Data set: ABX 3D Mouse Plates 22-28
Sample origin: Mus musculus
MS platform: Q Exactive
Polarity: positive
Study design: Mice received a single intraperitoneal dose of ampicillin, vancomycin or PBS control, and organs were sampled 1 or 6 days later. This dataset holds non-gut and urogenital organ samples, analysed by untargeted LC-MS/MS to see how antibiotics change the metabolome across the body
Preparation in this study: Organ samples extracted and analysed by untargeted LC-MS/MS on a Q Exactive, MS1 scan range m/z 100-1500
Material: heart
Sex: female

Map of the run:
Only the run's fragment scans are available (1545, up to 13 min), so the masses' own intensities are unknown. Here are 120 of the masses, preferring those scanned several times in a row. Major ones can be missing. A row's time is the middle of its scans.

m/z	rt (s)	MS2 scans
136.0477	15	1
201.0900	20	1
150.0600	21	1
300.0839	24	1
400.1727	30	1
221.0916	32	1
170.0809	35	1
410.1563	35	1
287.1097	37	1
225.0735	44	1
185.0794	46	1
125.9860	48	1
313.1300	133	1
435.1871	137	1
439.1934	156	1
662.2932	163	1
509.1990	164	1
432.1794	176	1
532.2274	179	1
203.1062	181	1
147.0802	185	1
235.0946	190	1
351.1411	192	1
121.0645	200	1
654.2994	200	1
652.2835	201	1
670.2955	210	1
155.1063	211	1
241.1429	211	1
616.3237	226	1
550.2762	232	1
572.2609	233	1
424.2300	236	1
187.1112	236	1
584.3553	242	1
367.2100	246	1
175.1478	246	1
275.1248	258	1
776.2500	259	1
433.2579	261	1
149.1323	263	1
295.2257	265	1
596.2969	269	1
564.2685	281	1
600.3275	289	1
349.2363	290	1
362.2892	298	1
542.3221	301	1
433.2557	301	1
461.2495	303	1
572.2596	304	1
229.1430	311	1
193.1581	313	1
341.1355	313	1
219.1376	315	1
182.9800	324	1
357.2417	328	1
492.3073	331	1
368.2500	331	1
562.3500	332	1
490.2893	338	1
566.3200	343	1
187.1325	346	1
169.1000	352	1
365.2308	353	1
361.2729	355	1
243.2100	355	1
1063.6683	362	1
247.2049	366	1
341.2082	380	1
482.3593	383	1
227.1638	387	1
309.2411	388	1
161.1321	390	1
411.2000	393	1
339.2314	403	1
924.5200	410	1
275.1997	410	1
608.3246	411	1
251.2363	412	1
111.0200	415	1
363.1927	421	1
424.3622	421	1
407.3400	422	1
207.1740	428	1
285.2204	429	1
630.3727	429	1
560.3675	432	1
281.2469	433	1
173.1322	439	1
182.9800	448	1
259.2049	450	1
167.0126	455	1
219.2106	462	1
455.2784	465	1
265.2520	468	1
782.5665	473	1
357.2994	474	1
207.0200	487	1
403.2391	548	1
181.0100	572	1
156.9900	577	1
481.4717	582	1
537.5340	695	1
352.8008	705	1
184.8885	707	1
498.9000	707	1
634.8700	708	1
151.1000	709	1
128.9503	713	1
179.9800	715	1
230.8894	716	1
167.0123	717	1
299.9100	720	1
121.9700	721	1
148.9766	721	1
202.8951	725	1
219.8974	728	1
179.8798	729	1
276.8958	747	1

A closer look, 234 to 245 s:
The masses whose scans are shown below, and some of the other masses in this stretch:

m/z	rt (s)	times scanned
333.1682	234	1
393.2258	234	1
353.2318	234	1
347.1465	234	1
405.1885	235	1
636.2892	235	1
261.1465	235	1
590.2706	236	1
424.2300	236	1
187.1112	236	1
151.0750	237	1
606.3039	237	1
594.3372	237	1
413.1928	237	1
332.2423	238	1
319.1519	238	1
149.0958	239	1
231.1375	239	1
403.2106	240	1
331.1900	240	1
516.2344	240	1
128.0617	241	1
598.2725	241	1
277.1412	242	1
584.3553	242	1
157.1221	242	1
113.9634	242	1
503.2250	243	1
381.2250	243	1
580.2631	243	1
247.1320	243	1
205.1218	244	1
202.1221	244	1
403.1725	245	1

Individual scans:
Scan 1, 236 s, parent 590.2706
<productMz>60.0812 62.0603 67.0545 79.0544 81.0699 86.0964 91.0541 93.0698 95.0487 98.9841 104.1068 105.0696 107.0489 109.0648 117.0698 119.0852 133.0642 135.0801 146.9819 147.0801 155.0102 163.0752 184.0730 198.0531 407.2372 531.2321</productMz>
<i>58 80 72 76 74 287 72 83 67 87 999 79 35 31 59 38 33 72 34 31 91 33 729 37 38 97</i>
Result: Low-mass fragments fit 135.0801 C9H11O+, 117.0698 C9H9+, 105.0696 C8H9+, 104.1068 C5H14NO+, 95.0487 C6H7O+, 93.0698 C7H9+, 91.0541 C7H7+, 86.0964 C5H12N+, 81.0699 C6H9+, 79.0544 C6H7+, 67.0545 C5H7+, 62.0603 C2H8NO+, 60.0812 C3H10N+. Tentative formulas, best first: C32H41NNaO8+ 0.23. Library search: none.

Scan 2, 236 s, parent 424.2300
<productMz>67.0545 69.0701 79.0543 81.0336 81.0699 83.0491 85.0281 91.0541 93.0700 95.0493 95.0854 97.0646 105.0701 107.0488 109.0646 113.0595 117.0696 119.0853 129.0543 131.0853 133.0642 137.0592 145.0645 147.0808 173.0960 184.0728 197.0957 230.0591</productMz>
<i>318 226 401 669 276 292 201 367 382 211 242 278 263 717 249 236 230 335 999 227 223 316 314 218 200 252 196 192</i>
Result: Low-mass fragments fit 131.0853 C10H11+, 129.0543 C6H9O3+, 119.0853 C9H11+, 117.0696 C9H9+, 113.0595 C6H9O2+, 109.0646 C7H9O+, 107.0488 C7H7O+, 105.0701 C8H9+, 97.0646 C6H9O+, 95.0854 C7H11+, 95.0493 C6H7O+, 93.0700 C7H9+, 91.0541 C7H7+, 85.0281 C4H5O2+, 83.0491 C5H7O+, 81.0699 C6H9+, 81.0336 C5H5O+, 79.0543 C6H7+, 69.0701 C5H9+, 67.0545 C5H7+. Tentative formulas, best first: C20H35NNaO7+ 0.09. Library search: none. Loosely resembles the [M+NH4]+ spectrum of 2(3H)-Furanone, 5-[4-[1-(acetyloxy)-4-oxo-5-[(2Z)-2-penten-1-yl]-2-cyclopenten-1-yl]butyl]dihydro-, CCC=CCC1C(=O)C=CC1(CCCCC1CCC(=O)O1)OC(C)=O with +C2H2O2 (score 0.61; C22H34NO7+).

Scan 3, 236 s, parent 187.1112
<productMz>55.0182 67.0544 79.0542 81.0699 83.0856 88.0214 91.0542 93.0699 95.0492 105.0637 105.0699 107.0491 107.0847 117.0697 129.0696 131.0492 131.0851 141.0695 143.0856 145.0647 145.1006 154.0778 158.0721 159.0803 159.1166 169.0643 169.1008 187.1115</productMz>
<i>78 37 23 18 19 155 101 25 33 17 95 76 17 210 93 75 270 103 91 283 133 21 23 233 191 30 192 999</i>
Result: Ion formula C13H15O+; adduct and structure open.
Annotated peaks: 187.1115 C13H15O+ (precursor); 169.1008 C13H13+ loss of H2O; 159.1166 C12H15+ loss of CO; 159.0803 C11H11O+ loss of C2H4; 145.1006 C11H13+ loss of C2H2O; 145.0647 C10H9O+ loss of C3H6; 143.0856 C11H11+ loss of C2H4O; 141.0695 C11H9+ loss of C2H6O; 131.0851 C10H11+ loss of C3H4O; 131.0492 C9H7O+ loss of C4H8; 129.0696 C10H9+ loss of C3H6O; 117.0697 C9H9+ loss of C4H6O; 107.0847 C8H11+ loss of C5H4O; 107.0491 C7H7O+ loss of C6H8; 105.0699 C8H9+ loss of C5H6O; 95.0492 C6H7O+ loss of C7H8; 93.0699 C7H9+ loss of C6H6O; 91.0542 C7H7+ loss of C6H8O; 83.0856 C6H11+; 81.0699 C6H9+; 79.0542 C6H7+; 67.0544 C5H7+; 55.0182 C3H3O+

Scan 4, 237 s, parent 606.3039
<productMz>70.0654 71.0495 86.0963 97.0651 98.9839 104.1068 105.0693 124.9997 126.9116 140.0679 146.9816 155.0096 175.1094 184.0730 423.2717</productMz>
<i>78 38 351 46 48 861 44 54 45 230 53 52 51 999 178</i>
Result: Ion formula probably C28H49NO11P+.
Annotated peaks: 184.0730 C5H15NO4P+; 155.0096 C3H8O5P+; 124.9997 C2H6O4P+; 105.0693 C8H9+; 104.1068 C5H14NO+; 98.9839 H4O4P+; 97.0651 C6H9O+; 86.0963 C5H12N+; 70.0654 C4H8N+

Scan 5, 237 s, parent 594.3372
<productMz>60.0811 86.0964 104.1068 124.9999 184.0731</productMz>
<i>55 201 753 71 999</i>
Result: Ion formula probably C28H53NO10P+. This scan alone may not settle the call.
Annotated peaks: 184.0731 C5H15NO4P+; 124.9999 C2H6O4P+; 104.1068 C5H14NO+; 86.0964 C5H12N+; 60.0811 C3H10N+

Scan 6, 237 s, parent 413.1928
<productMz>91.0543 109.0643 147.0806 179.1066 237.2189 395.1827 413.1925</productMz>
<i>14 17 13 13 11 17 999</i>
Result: Ion formula C22H30NaO6+; adduct and structure open.
Annotated peaks: 413.1925 C22H30NaO6+ (precursor); 395.1827 C22H28NaO5+ loss of H2O; 179.1066 C11H15O2+; 147.0806 C10H11O+; 109.0643 C7H9O+; 91.0543 C7H7+

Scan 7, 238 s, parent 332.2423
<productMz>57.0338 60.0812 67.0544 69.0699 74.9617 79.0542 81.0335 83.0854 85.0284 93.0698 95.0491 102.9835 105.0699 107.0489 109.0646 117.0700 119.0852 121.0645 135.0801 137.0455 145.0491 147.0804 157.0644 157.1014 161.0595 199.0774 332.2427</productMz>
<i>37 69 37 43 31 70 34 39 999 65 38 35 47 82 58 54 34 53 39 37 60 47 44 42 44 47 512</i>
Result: [M+H]+ of CAR 10:0;O, C17H33NO5 (rule-based lipid annotation).
Annotated peaks: 332.2427 C17H34NO5+ (precursor); 161.0595 C10H9O2+; 157.1014 C12H13+; 157.0644 C11H9O+; 147.0804 C10H11O+; 145.0491 C6H9O4+; 121.0645 C8H9O+; 117.0700 C9H9+; 109.0646 C7H9O+; 107.0489 C7H7O+; 105.0699 C8H9+; 93.0698 C7H9+; 85.0284 C4H5O2+; 79.0542 C6H7+; 69.0699 C5H9+; 60.0812 C3H10N+

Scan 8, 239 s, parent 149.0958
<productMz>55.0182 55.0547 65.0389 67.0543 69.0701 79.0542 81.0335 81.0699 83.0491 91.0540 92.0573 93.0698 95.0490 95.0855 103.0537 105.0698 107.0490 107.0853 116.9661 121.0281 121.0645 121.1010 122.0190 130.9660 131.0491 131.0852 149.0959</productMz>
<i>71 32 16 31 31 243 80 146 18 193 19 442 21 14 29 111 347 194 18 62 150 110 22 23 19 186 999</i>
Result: Ion formula C10H13O+; adduct and structure open.
Annotated peaks: 149.0959 C10H13O+ (precursor); 131.0852 C10H11+ loss of H2O; 121.1010 C9H13+ loss of CO; 121.0645 C8H9O+ loss of C2H4; 107.0853 C8H11+ loss of C2H2O; 107.0490 C7H7O+ loss of C3H6; 105.0698 C8H9+ loss of C2H4O; 103.0537 C8H7+ loss of C2H6O; 95.0490 C6H7O+ loss of C4H6; 93.0698 C7H9+ loss of C3H4O; 91.0540 C7H7+ loss of C3H6O; 83.0491 C5H7O+ loss of C5H6; 81.0699 C6H9+ loss of C4H4O; 81.0335 C5H5O+ loss of C5H8; 79.0542 C6H7+ loss of C4H6O; 69.0701 C5H9+ loss of C5H4O; 67.0543 C5H7+ loss of C5H6O; 55.0547 C4H7+ loss of C6H6O; 55.0182 C3H3O+ loss of C7H10

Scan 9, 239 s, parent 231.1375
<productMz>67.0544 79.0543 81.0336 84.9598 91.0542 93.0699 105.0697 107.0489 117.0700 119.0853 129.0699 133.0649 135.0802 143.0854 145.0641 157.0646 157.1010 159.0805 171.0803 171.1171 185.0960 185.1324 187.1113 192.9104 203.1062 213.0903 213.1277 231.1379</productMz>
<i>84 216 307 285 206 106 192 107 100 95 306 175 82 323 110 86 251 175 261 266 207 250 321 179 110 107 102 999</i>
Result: Ion formula C15H19O2+; adduct and structure open.
Annotated peaks: 231.1379 C15H19O2+ (precursor); 213.1277 C15H17O+ loss of H2O; 203.1062 C13H15O2+ loss of C2H4; 187.1113 C13H15O+ loss of C2H4O; 185.1324 C14H17+ loss of CH2O2; 185.0960 C13H13O+ loss of C2H6O; 171.1171 C13H15+ loss of C2H4O2; 171.0803 C12H11O+ loss of C3H8O; 159.0805 C11H11O+ loss of C4H8O; 157.1010 C12H13+ loss of C3H6O2; 157.0646 C11H9O+ loss of C4H10O; 145.0641 C10H9O+ loss of C5H10O; 143.0854 C11H11+ loss of C4H8O2; 135.0802 C9H11O+ loss of C6H8O; 133.0649 C9H9O+ loss of C6H10O; 129.0699 C10H9+; 119.0853 C9H11+; 117.0700 C9H9+; 107.0489 C7H7O+; 105.0697 C8H9+; 93.0699 C7H9+; 91.0542 C7H7+; 81.0336 C5H5O+; 79.0543 C6H7+; 67.0544 C5H7+

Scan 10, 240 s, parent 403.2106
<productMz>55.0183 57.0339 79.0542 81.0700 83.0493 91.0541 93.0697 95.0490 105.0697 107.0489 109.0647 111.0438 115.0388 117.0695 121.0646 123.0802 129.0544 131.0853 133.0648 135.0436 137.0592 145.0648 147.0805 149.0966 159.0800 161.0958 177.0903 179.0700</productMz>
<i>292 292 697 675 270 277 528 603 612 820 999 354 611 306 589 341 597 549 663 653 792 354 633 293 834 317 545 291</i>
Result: Ion formula C23H31O6+; adduct and structure open.
Annotated peaks: 179.0700 C10H11O3+; 177.0903 C11H13O2+; 161.0958 C11H13O+; 159.0800 C11H11O+; 149.0966 C10H13O+; 147.0805 C10H11O+; 145.0648 C10H9O+; 137.0592 C8H9O2+; 135.0436 C8H7O2+; 133.0648 C9H9O+; 131.0853 C10H11+; 129.0544 C6H9O3+; 123.0802 C8H11O+; 121.0646 C8H9O+; 117.0695 C9H9+; 115.0388 C5H7O3+; 111.0438 C6H7O2+; 109.0647 C7H9O+; 107.0489 C7H7O+; 105.0697 C8H9+; 95.0490 C6H7O+; 93.0697 C7H9+; 91.0541 C7H7+; 83.0493 C5H7O+; 81.0700 C6H9+; 79.0542 C6H7+; 57.0339 C3H5O+; 55.0183 C3H3O+

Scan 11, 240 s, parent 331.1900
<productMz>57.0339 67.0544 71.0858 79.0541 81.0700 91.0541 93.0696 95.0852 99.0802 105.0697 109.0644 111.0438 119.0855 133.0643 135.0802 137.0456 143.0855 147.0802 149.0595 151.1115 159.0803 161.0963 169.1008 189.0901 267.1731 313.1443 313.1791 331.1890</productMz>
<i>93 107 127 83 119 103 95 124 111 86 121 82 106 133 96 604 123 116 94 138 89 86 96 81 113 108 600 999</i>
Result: Ion formula probably C20H27O4+.
Annotated peaks: 331.1890 C20H27O4+ (precursor); 313.1791 C20H25O3+ loss of H2O; 267.1731 C19H23O+ loss of CH2O2 + H2O; 189.0901 C12H13O2+; 169.1008 C13H13+; 161.0963 C11H13O+; 159.0803 C11H11O+; 151.1115 C10H15O+; 149.0595 C9H9O2+; 147.0802 C10H11O+; 143.0855 C11H11+; 135.0802 C9H11O+; 133.0643 C9H9O+; 119.0855 C9H11+; 111.0438 C6H7O2+; 109.0644 C7H9O+; 105.0697 C8H9+; 99.0802 C6H11O+; 95.0852 C7H11+; 93.0696 C7H9+; 91.0541 C7H7+; 81.0700 C6H9+; 79.0541 C6H7+; 71.0858 C5H11+; 67.0544 C5H7+; 57.0339 C3H5O+

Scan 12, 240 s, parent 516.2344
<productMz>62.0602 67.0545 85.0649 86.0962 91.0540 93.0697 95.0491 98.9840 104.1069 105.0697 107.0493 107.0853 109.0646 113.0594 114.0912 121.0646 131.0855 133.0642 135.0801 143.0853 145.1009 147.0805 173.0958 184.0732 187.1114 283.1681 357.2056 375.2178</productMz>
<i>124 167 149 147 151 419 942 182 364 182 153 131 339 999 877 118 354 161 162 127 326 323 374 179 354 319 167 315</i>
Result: Tentative formulas, best first: C24H39NO9P+ 0.59; C29H35NNaO6+ 0.09. If C24H39NO9P+: assigned ions: 357.2056 C22H29O4+, 283.1681 C19H23O2+, 187.1114 C13H15O+, 184.0732 C5H15NO4P+, 173.0958 C12H13O+, 147.0805 C10H11O+, 145.1009 C11H13+, 143.0853 C11H11+, 135.0801 C9H11O+, 133.0642 C9H9O+, 131.0855 C10H11+, 121.0646 C8H9O+, 114.0912 C6H12NO+, 113.0594 C6H9O2+, 109.0646 C7H9O+, 107.0853 C8H11+, 107.0493 C7H7O+, 105.0697 C8H9+, 104.1069 C5H14NO+, 98.9840 H4O4P+, 95.0491 C6H7O+, 93.0697 C7H9+, 91.0540 C7H7+, 86.0962 C5H12N+, 85.0649 C5H9O+, 67.0545 C5H7+, 62.0602 C2H8NO+. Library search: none.

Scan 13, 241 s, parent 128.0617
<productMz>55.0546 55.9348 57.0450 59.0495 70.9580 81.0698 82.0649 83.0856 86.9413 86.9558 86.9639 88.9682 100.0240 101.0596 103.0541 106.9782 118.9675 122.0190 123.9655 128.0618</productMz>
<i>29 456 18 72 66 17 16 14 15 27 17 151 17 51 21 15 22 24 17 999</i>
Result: Likely inorganic or metal-containing ion.

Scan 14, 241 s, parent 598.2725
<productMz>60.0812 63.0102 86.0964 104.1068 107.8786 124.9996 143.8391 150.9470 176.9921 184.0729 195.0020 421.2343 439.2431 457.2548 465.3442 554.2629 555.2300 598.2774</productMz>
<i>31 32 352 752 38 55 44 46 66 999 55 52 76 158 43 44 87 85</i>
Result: Neutral losses: C2H8NO4P to 457.2548. Low-mass fragments fit 104.1068 C5H14NO+, 86.0964 C5H12N+. Formula: undetermined. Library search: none.

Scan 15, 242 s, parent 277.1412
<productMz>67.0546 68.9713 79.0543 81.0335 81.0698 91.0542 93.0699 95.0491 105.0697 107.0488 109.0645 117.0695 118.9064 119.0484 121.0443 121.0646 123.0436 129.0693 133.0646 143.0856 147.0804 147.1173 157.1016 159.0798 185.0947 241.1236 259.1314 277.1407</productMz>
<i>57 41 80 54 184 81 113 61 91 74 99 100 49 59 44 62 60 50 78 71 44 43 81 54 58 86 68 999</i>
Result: Neutral losses: H2O to 259.1314. Low-mass fragments fit 129.0693 C10H9+, 123.0436 C7H7O2+, 121.0646 C8H9O+, 117.0695 C9H9+, 109.0645 C7H9O+, 107.0488 C7H7O+, 105.0697 C8H9+, 95.0491 C6H7O+, 93.0699 C7H9+, 91.0542 C7H7+, 81.0698 C6H9+, 81.0335 C5H5O+, 79.0543 C6H7+, 67.0546 C5H7+. Formula: undetermined. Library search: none.

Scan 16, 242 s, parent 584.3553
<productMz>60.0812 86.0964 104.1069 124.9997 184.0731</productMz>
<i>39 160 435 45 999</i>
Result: Low-mass fragments fit 104.1069 C5H14NO+, 86.0964 C5H12N+. Formula: undetermined. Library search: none.

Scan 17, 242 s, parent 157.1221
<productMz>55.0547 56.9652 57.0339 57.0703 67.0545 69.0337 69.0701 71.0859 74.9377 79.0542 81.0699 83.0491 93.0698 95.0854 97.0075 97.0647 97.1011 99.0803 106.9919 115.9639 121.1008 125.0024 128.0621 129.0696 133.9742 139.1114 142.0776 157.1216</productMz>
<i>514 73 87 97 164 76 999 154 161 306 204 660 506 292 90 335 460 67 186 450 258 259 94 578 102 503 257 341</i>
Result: Ion C9H17O2+, likely [M+H]+ of C9H16O2; structure open.
Annotated peaks: 157.1216 C9H17O2+ (precursor); 139.1114 C9H15O+ loss of H2O; 121.1008 C9H13+ loss of 2 H2O; 99.0803 C6H11O+ loss of C3H6O; 97.1011 C7H13+ loss of C2H4O2; 97.0647 C6H9O+ loss of C3H8O; 95.0854 C7H11+ loss of C2H6O2; 93.0698 C7H9+; 83.0491 C5H7O+ loss of C4H10O; 81.0699 C6H9+ loss of C3H8O2; 79.0542 C6H7+; 71.0859 C5H11+ loss of C4H6O2; 69.0701 C5H9+ loss of C4H8O2; 69.0337 C4H5O+ loss of C5H12O; 67.0545 C5H7+ loss of C4H10O2; 57.0703 C4H9+; 57.0339 C3H5O+; 55.0547 C4H7+
Possible structures for C9H16O2 [M+H]+ (probability): 0.10 Delta-nonalactone, CCCCC1CCCC(=O)O1; 0.90 none of these

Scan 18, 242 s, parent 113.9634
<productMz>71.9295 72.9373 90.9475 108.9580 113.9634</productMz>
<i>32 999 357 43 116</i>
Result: Likely inorganic or metal-containing ion.

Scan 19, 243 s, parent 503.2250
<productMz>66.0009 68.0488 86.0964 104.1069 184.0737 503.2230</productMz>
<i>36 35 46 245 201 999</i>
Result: Low-mass fragments fit 104.1069 C5H14NO+, 86.0964 C5H12N+, 68.0488 C4H6N+. Formula: undetermined. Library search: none.

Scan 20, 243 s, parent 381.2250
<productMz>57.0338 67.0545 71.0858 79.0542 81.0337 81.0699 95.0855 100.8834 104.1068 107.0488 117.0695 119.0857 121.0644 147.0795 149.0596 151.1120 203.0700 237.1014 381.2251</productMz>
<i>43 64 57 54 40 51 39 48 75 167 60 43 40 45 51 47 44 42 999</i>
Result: Ion formula probably C21H33O6+. This scan alone may not settle the call.
Annotated peaks: 381.2251 C21H33O6+ (precursor); 203.0700 C12H11O3+; 151.1120 C10H15O+; 149.0596 C9H9O2+; 147.0795 C10H11O+; 121.0644 C8H9O+; 119.0857 C9H11+; 117.0695 C9H9+; 107.0488 C7H7O+; 95.0855 C7H11+; 81.0699 C6H9+; 81.0337 C5H5O+; 79.0542 C6H7+; 71.0858 C5H11+; 67.0545 C5H7+; 57.0338 C3H5O+

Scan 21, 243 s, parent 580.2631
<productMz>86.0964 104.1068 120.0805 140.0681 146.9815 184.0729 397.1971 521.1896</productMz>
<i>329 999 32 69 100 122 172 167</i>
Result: Neutral losses: C3H9N to 521.1896. Low-mass fragments fit 104.1068 C5H14NO+, 86.0964 C5H12N+. Tentative formulas, best first: C27H44NNaO9P+ 0.46. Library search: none. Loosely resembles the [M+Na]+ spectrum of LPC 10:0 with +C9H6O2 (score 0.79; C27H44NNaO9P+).

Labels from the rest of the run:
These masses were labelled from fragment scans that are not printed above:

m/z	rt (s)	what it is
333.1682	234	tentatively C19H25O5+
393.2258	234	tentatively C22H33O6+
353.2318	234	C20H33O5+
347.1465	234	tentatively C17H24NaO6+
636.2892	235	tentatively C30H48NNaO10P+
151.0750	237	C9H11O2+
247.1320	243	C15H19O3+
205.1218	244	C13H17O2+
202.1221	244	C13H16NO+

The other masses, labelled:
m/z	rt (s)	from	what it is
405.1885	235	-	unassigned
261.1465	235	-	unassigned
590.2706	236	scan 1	unassigned
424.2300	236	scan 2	unassigned
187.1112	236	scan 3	C13H15O+
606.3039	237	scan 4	tentatively C28H49NO11P+
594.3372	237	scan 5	tentatively C28H53NO10P+
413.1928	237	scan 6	C22H30NaO6+
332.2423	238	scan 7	CAR 10:0;O, C17H33NO5 [M+H]+
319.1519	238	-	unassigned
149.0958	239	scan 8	C10H13O+
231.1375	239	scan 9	C15H19O2+
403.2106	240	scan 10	C23H31O6+
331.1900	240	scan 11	tentatively C20H27O4+
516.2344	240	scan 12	unassigned
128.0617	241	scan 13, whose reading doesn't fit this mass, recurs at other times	unassigned (perhaps background, or a peak's tail)
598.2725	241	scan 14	unassigned
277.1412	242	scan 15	unassigned
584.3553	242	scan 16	unassigned
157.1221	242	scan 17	probably C9H16O2 [M+H]+
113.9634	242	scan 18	probably an inorganic or metal-containing ion
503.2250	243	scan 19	unassigned
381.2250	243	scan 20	tentatively C21H33O6+
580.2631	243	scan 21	unassigned
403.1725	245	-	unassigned